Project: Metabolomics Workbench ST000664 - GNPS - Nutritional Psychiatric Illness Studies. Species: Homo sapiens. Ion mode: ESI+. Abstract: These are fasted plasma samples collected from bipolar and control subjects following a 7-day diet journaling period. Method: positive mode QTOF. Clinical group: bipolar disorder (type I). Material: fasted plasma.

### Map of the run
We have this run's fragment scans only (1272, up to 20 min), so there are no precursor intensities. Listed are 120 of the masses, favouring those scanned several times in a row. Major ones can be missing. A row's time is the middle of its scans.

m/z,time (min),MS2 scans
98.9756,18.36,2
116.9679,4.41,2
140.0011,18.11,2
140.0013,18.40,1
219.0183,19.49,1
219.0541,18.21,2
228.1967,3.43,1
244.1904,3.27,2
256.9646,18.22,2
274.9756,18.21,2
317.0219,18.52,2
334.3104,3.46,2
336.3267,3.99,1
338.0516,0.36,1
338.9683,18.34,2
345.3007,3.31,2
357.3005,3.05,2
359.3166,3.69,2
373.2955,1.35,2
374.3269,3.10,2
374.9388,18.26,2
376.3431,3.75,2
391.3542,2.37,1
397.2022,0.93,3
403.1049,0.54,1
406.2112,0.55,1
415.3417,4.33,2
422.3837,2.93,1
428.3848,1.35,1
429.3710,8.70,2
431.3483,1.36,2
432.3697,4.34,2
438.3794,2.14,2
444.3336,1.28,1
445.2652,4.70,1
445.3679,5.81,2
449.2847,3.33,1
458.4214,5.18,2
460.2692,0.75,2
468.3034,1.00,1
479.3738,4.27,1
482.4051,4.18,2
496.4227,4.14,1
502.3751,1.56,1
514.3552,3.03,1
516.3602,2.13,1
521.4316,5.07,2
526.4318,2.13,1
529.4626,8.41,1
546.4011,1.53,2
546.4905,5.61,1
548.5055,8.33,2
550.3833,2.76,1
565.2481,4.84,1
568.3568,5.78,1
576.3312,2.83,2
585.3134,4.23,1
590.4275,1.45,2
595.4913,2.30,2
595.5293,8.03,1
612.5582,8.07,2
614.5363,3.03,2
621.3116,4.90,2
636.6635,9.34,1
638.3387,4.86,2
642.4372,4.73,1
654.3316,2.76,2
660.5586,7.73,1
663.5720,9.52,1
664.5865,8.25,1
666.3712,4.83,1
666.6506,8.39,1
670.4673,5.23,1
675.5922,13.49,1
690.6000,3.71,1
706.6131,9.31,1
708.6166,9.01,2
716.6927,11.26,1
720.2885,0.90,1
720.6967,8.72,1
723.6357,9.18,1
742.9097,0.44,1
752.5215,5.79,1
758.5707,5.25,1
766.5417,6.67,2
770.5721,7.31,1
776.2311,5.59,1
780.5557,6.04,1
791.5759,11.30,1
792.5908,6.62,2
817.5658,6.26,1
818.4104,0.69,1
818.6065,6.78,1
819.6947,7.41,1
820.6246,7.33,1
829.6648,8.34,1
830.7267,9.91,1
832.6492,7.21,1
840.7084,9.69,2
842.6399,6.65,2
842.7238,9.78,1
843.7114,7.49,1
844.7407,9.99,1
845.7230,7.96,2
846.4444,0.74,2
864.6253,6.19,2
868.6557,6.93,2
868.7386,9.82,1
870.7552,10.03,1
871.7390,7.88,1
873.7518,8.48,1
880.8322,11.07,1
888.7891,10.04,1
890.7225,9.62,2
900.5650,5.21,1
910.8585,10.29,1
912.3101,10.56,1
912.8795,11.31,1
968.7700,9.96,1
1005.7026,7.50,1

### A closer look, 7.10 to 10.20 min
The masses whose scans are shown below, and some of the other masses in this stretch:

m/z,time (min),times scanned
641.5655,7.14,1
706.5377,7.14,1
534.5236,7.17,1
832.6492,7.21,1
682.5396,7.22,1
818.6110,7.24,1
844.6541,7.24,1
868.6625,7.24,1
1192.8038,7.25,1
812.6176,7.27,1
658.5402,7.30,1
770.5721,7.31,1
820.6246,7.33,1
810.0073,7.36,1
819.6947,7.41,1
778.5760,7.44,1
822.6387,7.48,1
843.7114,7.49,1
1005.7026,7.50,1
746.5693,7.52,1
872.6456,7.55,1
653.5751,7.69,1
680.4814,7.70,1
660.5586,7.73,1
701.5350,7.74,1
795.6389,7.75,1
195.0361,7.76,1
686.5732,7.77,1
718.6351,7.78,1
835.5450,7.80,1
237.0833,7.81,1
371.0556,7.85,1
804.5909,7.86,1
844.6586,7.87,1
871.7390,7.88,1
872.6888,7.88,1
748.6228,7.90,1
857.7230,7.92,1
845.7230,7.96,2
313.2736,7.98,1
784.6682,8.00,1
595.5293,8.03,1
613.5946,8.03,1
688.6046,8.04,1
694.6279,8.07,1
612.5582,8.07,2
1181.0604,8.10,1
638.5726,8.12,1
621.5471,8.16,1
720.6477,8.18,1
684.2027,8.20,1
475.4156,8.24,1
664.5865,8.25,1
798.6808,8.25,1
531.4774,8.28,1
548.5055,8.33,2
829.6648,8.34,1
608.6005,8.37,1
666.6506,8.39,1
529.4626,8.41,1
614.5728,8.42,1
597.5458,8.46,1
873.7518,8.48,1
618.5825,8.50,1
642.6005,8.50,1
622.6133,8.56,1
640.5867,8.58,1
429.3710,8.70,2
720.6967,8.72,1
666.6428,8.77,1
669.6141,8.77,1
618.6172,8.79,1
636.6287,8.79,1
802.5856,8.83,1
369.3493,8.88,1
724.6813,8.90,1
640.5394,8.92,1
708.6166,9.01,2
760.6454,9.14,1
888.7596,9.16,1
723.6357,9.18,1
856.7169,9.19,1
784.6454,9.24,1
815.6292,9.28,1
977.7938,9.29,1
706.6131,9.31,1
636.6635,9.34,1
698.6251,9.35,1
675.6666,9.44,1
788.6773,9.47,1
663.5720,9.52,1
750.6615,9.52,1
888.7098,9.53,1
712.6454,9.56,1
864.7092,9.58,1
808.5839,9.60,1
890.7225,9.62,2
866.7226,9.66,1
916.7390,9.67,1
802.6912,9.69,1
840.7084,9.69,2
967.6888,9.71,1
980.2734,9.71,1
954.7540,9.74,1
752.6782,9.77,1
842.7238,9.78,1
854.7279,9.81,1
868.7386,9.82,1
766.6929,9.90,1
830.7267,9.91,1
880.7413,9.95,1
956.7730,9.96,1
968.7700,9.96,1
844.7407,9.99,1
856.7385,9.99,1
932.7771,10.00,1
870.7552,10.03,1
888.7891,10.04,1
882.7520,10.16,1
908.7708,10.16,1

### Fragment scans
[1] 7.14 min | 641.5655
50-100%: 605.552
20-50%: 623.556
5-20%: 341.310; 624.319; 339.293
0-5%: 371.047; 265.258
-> Likely inorganic or metal-containing ion. (p = 0.80)

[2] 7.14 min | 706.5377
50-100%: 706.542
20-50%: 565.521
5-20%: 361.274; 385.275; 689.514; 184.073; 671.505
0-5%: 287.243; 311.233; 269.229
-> Mass differences fit NH3 to 689.514, C2H8NO4P to 565.521. No formula scored well. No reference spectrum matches.

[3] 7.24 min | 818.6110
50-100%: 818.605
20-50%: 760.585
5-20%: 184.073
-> Best ion formula, uncertain: C48H85NO7P+.

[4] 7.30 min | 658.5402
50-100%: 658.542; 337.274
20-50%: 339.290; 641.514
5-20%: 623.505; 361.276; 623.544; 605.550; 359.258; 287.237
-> Best ion formula, uncertain: C41H72NO5+.
Peaks: m/z 658.542 C41H72NO5+ (precursor); m/z 641.514 C41H69O5+ loss of NH3; m/z 623.505 C41H67O4+ loss of H2O + NH3; m/z 361.276 C23H37O3+; m/z 359.258 C23H35O3+; m/z 339.290 C21H39O3+; m/z 337.274 C21H37O3+; m/z 287.237 C20H31O+

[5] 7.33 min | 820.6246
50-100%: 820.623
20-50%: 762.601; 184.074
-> Best ion formula, uncertain: C48H87NO7P+. This scan alone may not settle the call.

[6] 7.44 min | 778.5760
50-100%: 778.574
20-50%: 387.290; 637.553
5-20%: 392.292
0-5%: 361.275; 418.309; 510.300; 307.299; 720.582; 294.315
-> A weak lead: PE O-40:6, C45H80NO7P, [M+H]+. (p = 0.55).
Peaks: m/z 778.574 C45H81NO7P+ (precursor); m/z 510.300 C27H45NO6P+; m/z 392.292 C20H43NO4P+; m/z 387.290 C25H39O3+; m/z 361.275 C23H37O3+

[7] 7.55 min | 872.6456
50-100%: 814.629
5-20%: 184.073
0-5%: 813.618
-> Best ion formula, uncertain: C50H90NNaO7P+. What was isolated is the M+2 isotope of that ion. (p = 0.52)

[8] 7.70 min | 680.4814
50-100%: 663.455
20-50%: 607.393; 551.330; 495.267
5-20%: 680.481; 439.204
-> [M+NH4]+ of C42H63O4P; probably Tris(2,4-di-tert-butylphenyl)phosphate, CC(C)(C)c1ccc(OP(=O)(Oc2ccc(C(C)(C)C)cc2C(C)(C)C)Oc2ccc(C(C)(C)C)cc2C(C)(C)C)c(C(C)(C)C)c1 or a near isomer. (p = 0.78). Likely class: Organic phosphoric acids and derivatives.
Candidates for C42H63O4P [M+NH4]+, with the chance of each: 0.41 Tris(2,4-di-tert-butylphenyl)phosphate, CC(C)(C)c1ccc(OP(=O)(Oc2ccc(C(C)(C)C)cc2C(C)(C)C)Oc2ccc(C(C)(C)C)cc2C(C)(C)C)c(C(C)(C)C)c1; 0.04 tris(3,5-ditert-butylphenyl) phosphate, CC(C)(C)c1cc(OP(=O)(Oc2cc(C(C)(C)C)cc(C(C)(C)C)c2)Oc2cc(C(C)(C)C)cc(C(C)(C)C)c2)cc(C(C)(C)C)c1; 0.55 something else
Peaks: m/z 680.481 C42H67NO4P+ (precursor); m/z 663.455 C42H64O4P+ loss of NH3; m/z 607.393 C38H56O4P+ loss of C4H11N; m/z 551.330 C34H48O4P+; m/z 495.267 C30H40O4P+; m/z 439.204 C26H32O4P+

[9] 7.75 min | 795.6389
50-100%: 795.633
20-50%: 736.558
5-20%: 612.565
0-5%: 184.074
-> Best ion formula, uncertain: C44H89N2NaO6P+. This scan alone may not settle the call.

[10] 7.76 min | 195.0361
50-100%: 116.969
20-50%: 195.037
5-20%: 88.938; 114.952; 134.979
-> Likely inorganic or metal-containing ion. (p = 0.80)

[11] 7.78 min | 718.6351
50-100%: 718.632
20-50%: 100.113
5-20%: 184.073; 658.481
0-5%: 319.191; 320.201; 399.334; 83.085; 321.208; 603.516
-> Small ions: 100.113 C6H14N+, 83.085 C6H11+. No formula scored well. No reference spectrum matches.

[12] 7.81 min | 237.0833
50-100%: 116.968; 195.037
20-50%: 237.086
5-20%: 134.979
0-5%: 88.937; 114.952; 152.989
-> Likely inorganic or metal-containing ion. (p = 0.93)

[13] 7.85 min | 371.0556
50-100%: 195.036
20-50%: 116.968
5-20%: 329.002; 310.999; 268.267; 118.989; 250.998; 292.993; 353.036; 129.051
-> Likely metal adduct ion. (p = 0.78)

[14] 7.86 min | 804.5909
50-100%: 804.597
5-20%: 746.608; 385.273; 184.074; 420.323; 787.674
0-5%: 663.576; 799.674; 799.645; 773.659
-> Composition C47H83NO7P+; not identified further. (p = 0.94). Likely class: Glycerophospholipids.
Peaks: m/z 804.597 C47H83NO7P+ (precursor); m/z 663.576 C45H75O3+; m/z 420.323 C22H47NO4P+; m/z 184.074 C5H15NO4P+

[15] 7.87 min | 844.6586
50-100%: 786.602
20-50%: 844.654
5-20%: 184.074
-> Best ion formula, uncertain: C49H92NNaO6P+. Another ion of the same compound would help confirm this. Some main peaks are unassigned, so the spectrum may be mixed.

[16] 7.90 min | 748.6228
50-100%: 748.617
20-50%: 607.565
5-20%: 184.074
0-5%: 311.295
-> Probably PC O-34:0, C42H86NO7P, as [M+H]+. This scan alone may not settle the call. (p = 0.81).
Peaks: m/z 748.617 C42H87NO7P+ (precursor); m/z 607.565 C39H75O4+; m/z 184.074 C5H15NO4P+

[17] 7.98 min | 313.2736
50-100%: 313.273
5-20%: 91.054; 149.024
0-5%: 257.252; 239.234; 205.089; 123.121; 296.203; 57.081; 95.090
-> Composition C19H37O3+; not identified further. May be an in-source fragment.

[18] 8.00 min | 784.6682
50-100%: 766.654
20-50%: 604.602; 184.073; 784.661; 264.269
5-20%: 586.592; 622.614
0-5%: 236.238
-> Mass differences fit H2O to 766.654, C6H12O6 to 604.602. No formula scored well. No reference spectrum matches.

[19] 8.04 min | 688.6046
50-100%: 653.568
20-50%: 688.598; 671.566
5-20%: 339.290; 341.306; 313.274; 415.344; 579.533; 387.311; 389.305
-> C40H82NO7+; most likely C40H78O7 as [M+NH4]+. No structure assigned.

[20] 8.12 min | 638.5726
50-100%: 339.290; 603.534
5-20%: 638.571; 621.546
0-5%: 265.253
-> [M+NH4]+ of DG 18:1_18:1, C39H72O5 (rule-based lipid annotation).
Peaks: m/z 638.571 C39H76NO5+ (precursor); m/z 621.546 C39H73O5+ loss of NH3; m/z 603.534 C39H71O4+ loss of H2O + NH3; m/z 339.290 C21H39O3+

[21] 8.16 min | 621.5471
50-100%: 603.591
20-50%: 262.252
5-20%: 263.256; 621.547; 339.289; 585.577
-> Elutes with scan 20, and the two masses fit one molecule, C39H72O5, as [M+NH4]+ there and [M+H]+ here. So this ion is probably C39H73O5+.

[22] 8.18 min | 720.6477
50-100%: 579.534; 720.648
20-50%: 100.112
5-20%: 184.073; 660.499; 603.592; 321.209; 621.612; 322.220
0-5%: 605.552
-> Best ion formula, uncertain: C45H86NO5+. This scan alone may not settle the call. (p = 0.77).
Candidates for C45H85NO5 [M+H]+, with the chance of each: 0.18 CCCCCCCCC=CCCCCCCCC(=O)OCC(COCCN(CC)CC)OC(=O)CCCCCCCC=CCCCCCCCC; 0.82 something else
Peaks: m/z 720.648 C45H86NO5+ (precursor); m/z 579.534 C37H71O4+; m/z 100.112 C6H14N+

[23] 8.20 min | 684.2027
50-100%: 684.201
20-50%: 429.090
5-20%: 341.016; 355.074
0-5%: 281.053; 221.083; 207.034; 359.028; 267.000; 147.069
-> Likely siloxane background ion. (p = 0.95)

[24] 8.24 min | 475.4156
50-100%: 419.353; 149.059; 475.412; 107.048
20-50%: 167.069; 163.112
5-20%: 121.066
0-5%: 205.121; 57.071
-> [M+H]+ of C31H54O3; a weak lead is octadecyl 3-(3-tert-butyl-4-hydroxyphenyl)propanoate, CCCCCCCCCCCCCCCCCCOC(=O)CCc1ccc(O)c(C(C)(C)C)c1 or something close to it. (p = 0.58).
Peaks: m/z 475.412 C31H55O3+ (precursor); m/z 419.353 C27H47O3+ loss of C4H8; m/z 205.121 C13H17O2+; m/z 163.112 C11H15O+; m/z 149.059 C9H9O2+; m/z 121.066 C8H9O+; m/z 107.048 C7H7O+

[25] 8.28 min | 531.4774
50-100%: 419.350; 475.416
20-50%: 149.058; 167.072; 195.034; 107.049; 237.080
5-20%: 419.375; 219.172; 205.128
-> [M+H]+ of C35H62O3; a weak lead is Irganox 1076, CCCCCCCCCCCCCCCCCCOC(=O)CCc1cc(C(C)(C)C)c(O)c(C(C)(C)C)c1 or something close to it. This scan alone may not settle the call. (p = 0.52).
Peaks: m/z 475.416 C31H55O3+ loss of C4H8; m/z 419.350 C27H47O3+; m/z 107.049 C7H7O+

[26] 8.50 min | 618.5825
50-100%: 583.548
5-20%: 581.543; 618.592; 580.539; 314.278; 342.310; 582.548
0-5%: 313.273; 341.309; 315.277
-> Best ion formula, uncertain: C40H76NO3+. (p = 0.70).
Candidates for C40H72O3 [M+NH4]+, with the chance of each: 0.13 CCCCCCCCCCCCCCCCOC(=O)CCC(C)C1CCC2C3CCC4CC(O)CCC4(C)C3CCC12C (in silico); 0.87 something else
Peaks: m/z 583.548 C40H71O2+ loss of H2O + NH3

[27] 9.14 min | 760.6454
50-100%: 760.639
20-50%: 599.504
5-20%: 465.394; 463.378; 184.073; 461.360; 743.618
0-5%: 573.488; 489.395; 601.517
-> triacylglycerol; TG 44:4; C47H82O6; [M+NH4]+.
Peaks: m/z 760.639 C47H86NO6+ (precursor); m/z 743.618 C47H83O6+ loss of NH3; m/z 601.517 C39H69O4+; m/z 599.504 C39H67O4+; m/z 573.488 C37H65O4+; m/z 489.395 C31H53O4+; m/z 465.394 C29H53O4+; m/z 463.378 C29H51O4+

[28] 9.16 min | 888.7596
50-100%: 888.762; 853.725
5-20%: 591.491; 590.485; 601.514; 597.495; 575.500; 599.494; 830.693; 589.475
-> Composition C55H102NO7+; not identified further. (p = 0.99). Likely class: Glycerolipids.
Peaks: m/z 888.762 C55H102NO7+ (precursor); m/z 853.725 C55H97O6+ loss of H2O + NH3; m/z 830.693 C51H92NO7+ loss of C4H10; m/z 591.491 C36H65NO5+•

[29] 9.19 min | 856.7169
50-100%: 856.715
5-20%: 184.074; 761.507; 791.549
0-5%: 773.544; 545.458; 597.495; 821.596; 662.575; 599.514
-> Level 3: PC O-42:2 | C50H98NO7P | [M+H]+.
Peaks: m/z 856.715 C50H99NO7P+ (precursor); m/z 184.074 C5H15NO4P+

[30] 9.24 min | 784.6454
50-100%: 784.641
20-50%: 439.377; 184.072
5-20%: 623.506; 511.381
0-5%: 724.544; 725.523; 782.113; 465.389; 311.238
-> Level 3: TG 46:6 | C49H82O6 | [M+NH4]+. Only the total of carbons and double bonds is known.
Peaks: m/z 784.641 C49H86NO6+ (precursor); m/z 623.506 C41H67O4+; m/z 511.381 C33H51O4+; m/z 439.377 C27H51O4+; m/z 311.238 C22H31O+

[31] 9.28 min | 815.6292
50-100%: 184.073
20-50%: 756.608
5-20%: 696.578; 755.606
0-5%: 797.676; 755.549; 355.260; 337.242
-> Best ion formula, uncertain: C45H88N2O8P+.
Peaks: m/z 755.606 C43H84N2O6P+ loss of C2H4O2; m/z 184.073 C5H15NO4P+

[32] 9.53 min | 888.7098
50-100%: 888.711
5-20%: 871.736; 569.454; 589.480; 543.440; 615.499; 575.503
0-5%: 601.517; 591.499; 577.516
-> triacylglycerol; TG 54:10; C57H90O6; [M+NH4]+. Sum composition; the individual chains are not resolved.
Peaks: m/z 888.711 C57H94NO6+ (precursor); m/z 615.499 C39H67O5+; m/z 601.517 C39H69O4+; m/z 591.499 C37H67O5+; m/z 589.480 C37H65O5+; m/z 577.516 C37H69O4+; m/z 575.503 C37H67O4+; m/z 569.454 C37H61O4+; m/z 543.440 C35H59O4+

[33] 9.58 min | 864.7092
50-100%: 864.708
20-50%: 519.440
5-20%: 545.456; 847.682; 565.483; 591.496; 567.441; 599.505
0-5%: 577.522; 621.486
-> Lipid: TG 52:8 (C55H90O6, [M+NH4]+). Only the total of carbons and double bonds is known.
Peaks: m/z 864.708 C55H94NO6+ (precursor); m/z 847.682 C55H91O6+ loss of NH3; m/z 621.486 C41H65O4+; m/z 599.505 C39H67O4+; m/z 591.496 C37H67O5+; m/z 577.522 C37H69O4+; m/z 567.441 C37H59O4+; m/z 565.483 C35H65O5+; m/z 545.456 C35H61O4+; m/z 519.440 C33H59O4+

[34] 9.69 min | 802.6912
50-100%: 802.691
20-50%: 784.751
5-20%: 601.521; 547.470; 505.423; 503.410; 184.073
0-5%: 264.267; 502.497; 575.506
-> Level 3: TG 47:4 | C50H88O6 | [M+NH4]+. Only the total of carbons and double bonds is known.
Peaks: m/z 802.691 C50H92NO6+ (precursor); m/z 601.521 C39H69O4+; m/z 575.506 C37H67O4+; m/z 547.470 C35H63O4+; m/z 505.423 C32H57O4+; m/z 503.410 C32H55O4+; m/z 502.497 C34H64NO+; m/z 264.267 C18H34N+

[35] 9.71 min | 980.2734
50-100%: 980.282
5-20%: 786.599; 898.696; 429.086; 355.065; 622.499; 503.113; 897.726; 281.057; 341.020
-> Likely siloxane background ion. This scan alone may not settle the call. (p = 0.93)

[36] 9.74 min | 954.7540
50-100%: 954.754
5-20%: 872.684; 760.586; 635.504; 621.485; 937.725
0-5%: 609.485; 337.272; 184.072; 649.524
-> Composition C62H100NO6+; not identified further. (p = 0.92). Likely class: Glycerolipids.
Peaks: m/z 954.754 C62H100NO6+ (precursor); m/z 937.725 C62H97O6+ loss of NH3; m/z 760.586 C49H78NO5+; m/z 635.504 C42H67O4+; m/z 621.485 C41H65O4+; m/z 609.485 C40H65O4+

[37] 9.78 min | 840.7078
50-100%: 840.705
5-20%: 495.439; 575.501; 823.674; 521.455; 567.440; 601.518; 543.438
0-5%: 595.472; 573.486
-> Composition C53H94NO6+; not identified further. (p = 0.98). Likely class: Glycerolipids.
Peaks: m/z 840.705 C53H94NO6+ (precursor); m/z 601.518 C39H69O4+; m/z 595.472 C39H63O4+; m/z 575.501 C37H67O4+; m/z 573.486 C37H65O4+; m/z 567.440 C37H59O4+; m/z 521.455 C33H61O4+; m/z 495.439 C31H59O4+

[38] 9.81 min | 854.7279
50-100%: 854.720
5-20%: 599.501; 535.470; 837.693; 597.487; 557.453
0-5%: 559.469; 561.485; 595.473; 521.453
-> triacylglycerol; TG 51:6; C54H92O6; [M+NH4]+.
Peaks: m/z 854.720 C54H96NO6+ (precursor); m/z 837.693 C54H93O6+ loss of NH3; m/z 599.501 C39H67O4+; m/z 597.487 C39H65O4+; m/z 595.473 C39H63O4+; m/z 535.470 C34H63O4+

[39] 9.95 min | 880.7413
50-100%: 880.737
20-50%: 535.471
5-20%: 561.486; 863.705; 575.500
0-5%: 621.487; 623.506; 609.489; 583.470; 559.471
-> Composition C56H98NO6+; not identified further. (p = 0.97). Likely class: Glycerolipids.
Peaks: m/z 880.737 C56H98NO6+ (precursor); m/z 623.506 C41H67O4+; m/z 621.487 C41H65O4+; m/z 609.489 C40H65O4+; m/z 583.470 C38H63O4+; m/z 575.500 C37H67O4+; m/z 561.486 C36H65O4+; m/z 559.471 C36H63O4+; m/z 535.471 C34H63O4+

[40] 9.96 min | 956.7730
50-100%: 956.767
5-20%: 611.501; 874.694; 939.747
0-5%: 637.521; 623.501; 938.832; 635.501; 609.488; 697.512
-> Composition C62H102NO6+; not identified further. (p = 0.95). Likely class: Glycerolipids.
Peaks: m/z 956.767 C62H102NO6+ (precursor); m/z 939.747 C62H99O6+ loss of NH3; m/z 874.694 C56H92NO6+ loss of C6H10; m/z 697.512 C46H67NO4+•; m/z 637.521 C42H69O4+; m/z 635.501 C42H67O4+; m/z 623.501 C41H67O4+; m/z 611.501 C40H67O4+; m/z 609.488 C40H65O4+

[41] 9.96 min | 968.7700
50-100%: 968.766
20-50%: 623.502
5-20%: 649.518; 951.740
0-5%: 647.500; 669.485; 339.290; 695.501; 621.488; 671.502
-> C63H102NO6+; most likely C63H98O6 as [M+NH4]+. No structure assigned. (p = 0.97).
Peaks: m/z 968.766 C63H102NO6+ (precursor); m/z 951.740 C63H99O6+ loss of NH3; m/z 695.501 C47H67O4+; m/z 671.502 C45H67O4+; m/z 669.485 C45H65O4+; m/z 649.518 C43H69O4+; m/z 647.500 C43H67O4+; m/z 623.502 C41H67O4+; m/z 621.488 C41H65O4+; m/z 339.290 C21H39O3+

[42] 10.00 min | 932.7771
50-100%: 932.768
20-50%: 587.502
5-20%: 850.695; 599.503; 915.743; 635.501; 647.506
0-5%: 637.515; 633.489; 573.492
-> Composition C60H102NO6+; not identified further. (p = 0.98). Likely class: Glycerolipids.
Peaks: m/z 932.768 C60H102NO6+ (precursor); m/z 915.743 C60H99O6+ loss of NH3; m/z 850.695 C54H92NO6+ loss of C6H10; m/z 647.506 C43H67O4+; m/z 635.501 C42H67O4+; m/z 633.489 C42H65O4+; m/z 599.503 C39H67O4+; m/z 587.502 C38H67O4+

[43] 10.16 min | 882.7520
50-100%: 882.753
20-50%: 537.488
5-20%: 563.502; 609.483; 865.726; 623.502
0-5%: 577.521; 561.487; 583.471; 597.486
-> Lipid: TG 53:6 (C56H96O6, [M+NH4]+).
Peaks: m/z 882.753 C56H100NO6+ (precursor); m/z 865.726 C56H97O6+ loss of NH3; m/z 623.502 C41H67O4+; m/z 597.486 C39H65O4+; m/z 583.471 C38H63O4+; m/z 577.521 C37H69O4+; m/z 563.502 C36H67O4+; m/z 561.487 C36H65O4+; m/z 537.488 C34H65O4+

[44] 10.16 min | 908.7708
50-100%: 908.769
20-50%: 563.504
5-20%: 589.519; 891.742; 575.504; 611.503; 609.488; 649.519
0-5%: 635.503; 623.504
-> Lipid: TG 55:7 (C58H98O6, [M+NH4]+).
Peaks: m/z 908.769 C58H102NO6+ (precursor); m/z 891.742 C58H99O6+ loss of NH3; m/z 649.519 C43H69O4+; m/z 635.503 C42H67O4+; m/z 623.504 C41H67O4+; m/z 611.503 C40H67O4+; m/z 609.488 C40H65O4+; m/z 589.519 C38H69O4+; m/z 575.504 C37H67O4+; m/z 563.504 C36H67O4+

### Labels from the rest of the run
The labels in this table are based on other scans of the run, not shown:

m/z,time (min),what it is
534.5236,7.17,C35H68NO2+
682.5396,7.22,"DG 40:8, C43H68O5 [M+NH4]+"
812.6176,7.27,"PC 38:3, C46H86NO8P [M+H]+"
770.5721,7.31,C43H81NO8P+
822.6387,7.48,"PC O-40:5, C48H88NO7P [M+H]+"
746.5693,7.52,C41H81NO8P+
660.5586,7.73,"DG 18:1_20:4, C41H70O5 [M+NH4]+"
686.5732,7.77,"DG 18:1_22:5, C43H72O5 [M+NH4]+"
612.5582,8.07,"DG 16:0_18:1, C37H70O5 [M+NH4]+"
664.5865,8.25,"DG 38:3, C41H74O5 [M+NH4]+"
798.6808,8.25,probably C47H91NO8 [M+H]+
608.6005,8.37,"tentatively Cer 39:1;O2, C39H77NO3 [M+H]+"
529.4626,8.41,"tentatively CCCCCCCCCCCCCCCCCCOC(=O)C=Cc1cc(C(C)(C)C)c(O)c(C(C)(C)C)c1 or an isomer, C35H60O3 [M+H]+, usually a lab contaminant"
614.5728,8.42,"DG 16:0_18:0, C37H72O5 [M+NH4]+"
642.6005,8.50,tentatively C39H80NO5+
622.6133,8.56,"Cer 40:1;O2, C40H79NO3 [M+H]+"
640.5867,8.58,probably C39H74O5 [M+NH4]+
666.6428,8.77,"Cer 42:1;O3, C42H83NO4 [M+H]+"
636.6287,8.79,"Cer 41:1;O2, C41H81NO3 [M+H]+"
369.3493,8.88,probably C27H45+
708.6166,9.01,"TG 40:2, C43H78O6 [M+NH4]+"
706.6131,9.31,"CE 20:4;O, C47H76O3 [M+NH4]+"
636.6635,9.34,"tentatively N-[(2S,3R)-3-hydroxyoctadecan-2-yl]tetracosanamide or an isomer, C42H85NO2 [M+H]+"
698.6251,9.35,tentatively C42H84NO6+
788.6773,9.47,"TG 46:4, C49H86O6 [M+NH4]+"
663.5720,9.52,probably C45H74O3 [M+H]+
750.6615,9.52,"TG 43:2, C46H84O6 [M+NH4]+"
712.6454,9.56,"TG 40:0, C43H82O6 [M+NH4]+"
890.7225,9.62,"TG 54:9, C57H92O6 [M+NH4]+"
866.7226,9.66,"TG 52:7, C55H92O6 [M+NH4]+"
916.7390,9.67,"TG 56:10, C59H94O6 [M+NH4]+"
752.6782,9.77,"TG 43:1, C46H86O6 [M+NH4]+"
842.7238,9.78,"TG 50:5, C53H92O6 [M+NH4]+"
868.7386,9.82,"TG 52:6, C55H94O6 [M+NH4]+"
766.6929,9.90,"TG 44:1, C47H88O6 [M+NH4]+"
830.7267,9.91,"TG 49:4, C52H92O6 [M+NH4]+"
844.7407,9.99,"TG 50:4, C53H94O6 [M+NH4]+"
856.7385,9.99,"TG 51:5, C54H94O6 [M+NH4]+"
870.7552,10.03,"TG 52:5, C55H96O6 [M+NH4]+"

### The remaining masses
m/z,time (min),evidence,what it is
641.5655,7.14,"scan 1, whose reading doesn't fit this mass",unlabelled
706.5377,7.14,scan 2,unlabelled
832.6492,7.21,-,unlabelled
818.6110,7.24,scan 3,tentatively C48H85NO7P+
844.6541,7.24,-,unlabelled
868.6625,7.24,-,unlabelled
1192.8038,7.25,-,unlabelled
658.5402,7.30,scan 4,tentatively C41H72NO5+
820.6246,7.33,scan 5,tentatively C48H87NO7P+
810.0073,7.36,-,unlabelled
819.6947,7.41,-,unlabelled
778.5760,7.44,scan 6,"tentatively PE O-40:6, C45H80NO7P [M+H]+"
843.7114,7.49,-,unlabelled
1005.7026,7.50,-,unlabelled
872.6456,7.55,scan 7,perhaps an isotope peak of C50H90NNaO7P+
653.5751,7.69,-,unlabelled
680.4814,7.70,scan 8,"likely Tris(2,4-di-tert-butylphenyl)phosphate or an isomer, C42H63O4P [M+NH4]+, usually a lab contaminant"
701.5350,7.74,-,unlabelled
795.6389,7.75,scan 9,tentatively C44H89N2NaO6P+
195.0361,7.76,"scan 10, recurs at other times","probably an inorganic or metal-containing ion (perhaps background, or a peak's tail)"
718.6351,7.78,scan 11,unlabelled
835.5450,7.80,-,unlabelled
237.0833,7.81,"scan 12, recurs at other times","probably an inorganic or metal-containing ion (perhaps background, or a peak's tail)"
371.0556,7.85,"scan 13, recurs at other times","probably a metal adduct ion (perhaps background, or a peak's tail)"
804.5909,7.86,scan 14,C47H83NO7P+
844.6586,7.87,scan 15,tentatively C49H92NNaO6P+ (the spectrum may be mixed)
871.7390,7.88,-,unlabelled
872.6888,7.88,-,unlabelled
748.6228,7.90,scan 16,"likely PC O-34:0, C42H86NO7P [M+H]+"
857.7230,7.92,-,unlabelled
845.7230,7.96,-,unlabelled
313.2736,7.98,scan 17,probably C19H37O3+
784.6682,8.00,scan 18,unlabelled
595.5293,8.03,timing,probably [M+H]+ of the molecule that gives 612.5582 (DG 16:0_18:1)
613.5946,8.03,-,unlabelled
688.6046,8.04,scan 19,probably C40H78O7 [M+NH4]+
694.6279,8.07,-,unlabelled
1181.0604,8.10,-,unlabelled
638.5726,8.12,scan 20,"DG 18:1_18:1, C39H72O5 [M+NH4]+"
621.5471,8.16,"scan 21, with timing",probably [M+H]+ of the molecule that gives 638.5726 (DG 18:1_18:1)
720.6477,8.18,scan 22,tentatively C45H86NO5+
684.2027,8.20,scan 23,probably a siloxane background ion
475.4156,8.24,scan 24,"tentatively octadecyl 3-(3-tert-butyl-4-hydroxyphenyl)propanoate or an isomer, C31H54O3 [M+H]+, usually a lab contaminant"
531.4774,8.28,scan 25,"tentatively Irganox 1076 or an isomer, C35H62O3 [M+H]+, usually a lab contaminant"
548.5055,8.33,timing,"probably [M+NH4]+ of the molecule that gives 531.4774 (tentatively Irganox 1076 or an isomer), usually a lab contaminant"
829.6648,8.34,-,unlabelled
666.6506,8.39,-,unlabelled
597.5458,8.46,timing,probably [M+H]+ of the molecule that gives 614.5728 (DG 16:0_18:0)
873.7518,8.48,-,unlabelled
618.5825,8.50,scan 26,tentatively C40H76NO3+
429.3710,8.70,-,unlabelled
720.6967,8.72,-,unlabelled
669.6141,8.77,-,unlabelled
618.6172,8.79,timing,probably [M+H-H2O]+ of the molecule that gives 636.6287 (Cer 41:1;O2)
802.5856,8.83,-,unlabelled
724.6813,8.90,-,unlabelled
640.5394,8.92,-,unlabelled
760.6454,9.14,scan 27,"TG 44:4, C47H82O6 [M+NH4]+"
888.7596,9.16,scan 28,C55H102NO7+
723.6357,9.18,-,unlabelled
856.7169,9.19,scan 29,"PC O-42:2, C50H98NO7P [M+H]+"
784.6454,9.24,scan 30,"TG 46:6, C49H82O6 [M+NH4]+"
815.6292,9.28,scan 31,tentatively C45H88N2O8P+
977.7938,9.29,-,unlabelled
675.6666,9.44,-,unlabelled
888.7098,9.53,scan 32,"TG 54:10, C57H90O6 [M+NH4]+"
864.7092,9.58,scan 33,"TG 52:8, C55H90O6 [M+NH4]+"
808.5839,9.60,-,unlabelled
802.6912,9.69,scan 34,"TG 47:4, C50H88O6 [M+NH4]+"
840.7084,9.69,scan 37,C53H94NO6+
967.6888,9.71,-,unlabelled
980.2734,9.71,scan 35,probably a siloxane background ion
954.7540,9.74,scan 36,C62H100NO6+
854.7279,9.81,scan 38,"TG 51:6, C54H92O6 [M+NH4]+"
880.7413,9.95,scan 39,C56H98NO6+
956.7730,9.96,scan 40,C62H102NO6+
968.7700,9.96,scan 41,probably C63H98O6 [M+NH4]+
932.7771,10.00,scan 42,C60H102NO6+
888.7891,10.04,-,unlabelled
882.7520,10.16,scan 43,"TG 53:6, C56H96O6 [M+NH4]+"
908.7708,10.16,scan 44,"TG 55:7, C58H98O6 [M+NH4]+"

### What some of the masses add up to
- At 8.07 min, 2 masses probably come from one molecule, DG 16:0_18:1 (C37H70O5): 612.5582 [M+NH4]+ and 595.5293 [M+H]+.
- At 8.12 min, 2 masses probably come from one molecule, DG 18:1_18:1 (C39H72O5): 638.5726 [M+NH4]+ and 621.5471 [M+H]+.
- At 8.28 min, 2 masses probably come from one molecule, tentatively Irganox 1076 or an isomer (C35H62O3), usually a lab contaminant: 531.4774 [M+H]+ and 548.5055 [M+NH4]+.
- At 8.42 min, 2 masses probably come from one molecule, DG 16:0_18:0 (C37H72O5): 614.5728 [M+NH4]+ and 597.5458 [M+H]+.
- At 8.79 min, 2 masses probably come from one molecule, Cer 41:1;O2 (C41H81NO3): 636.6287 [M+H]+ and 618.6172 [M+H-H2O]+.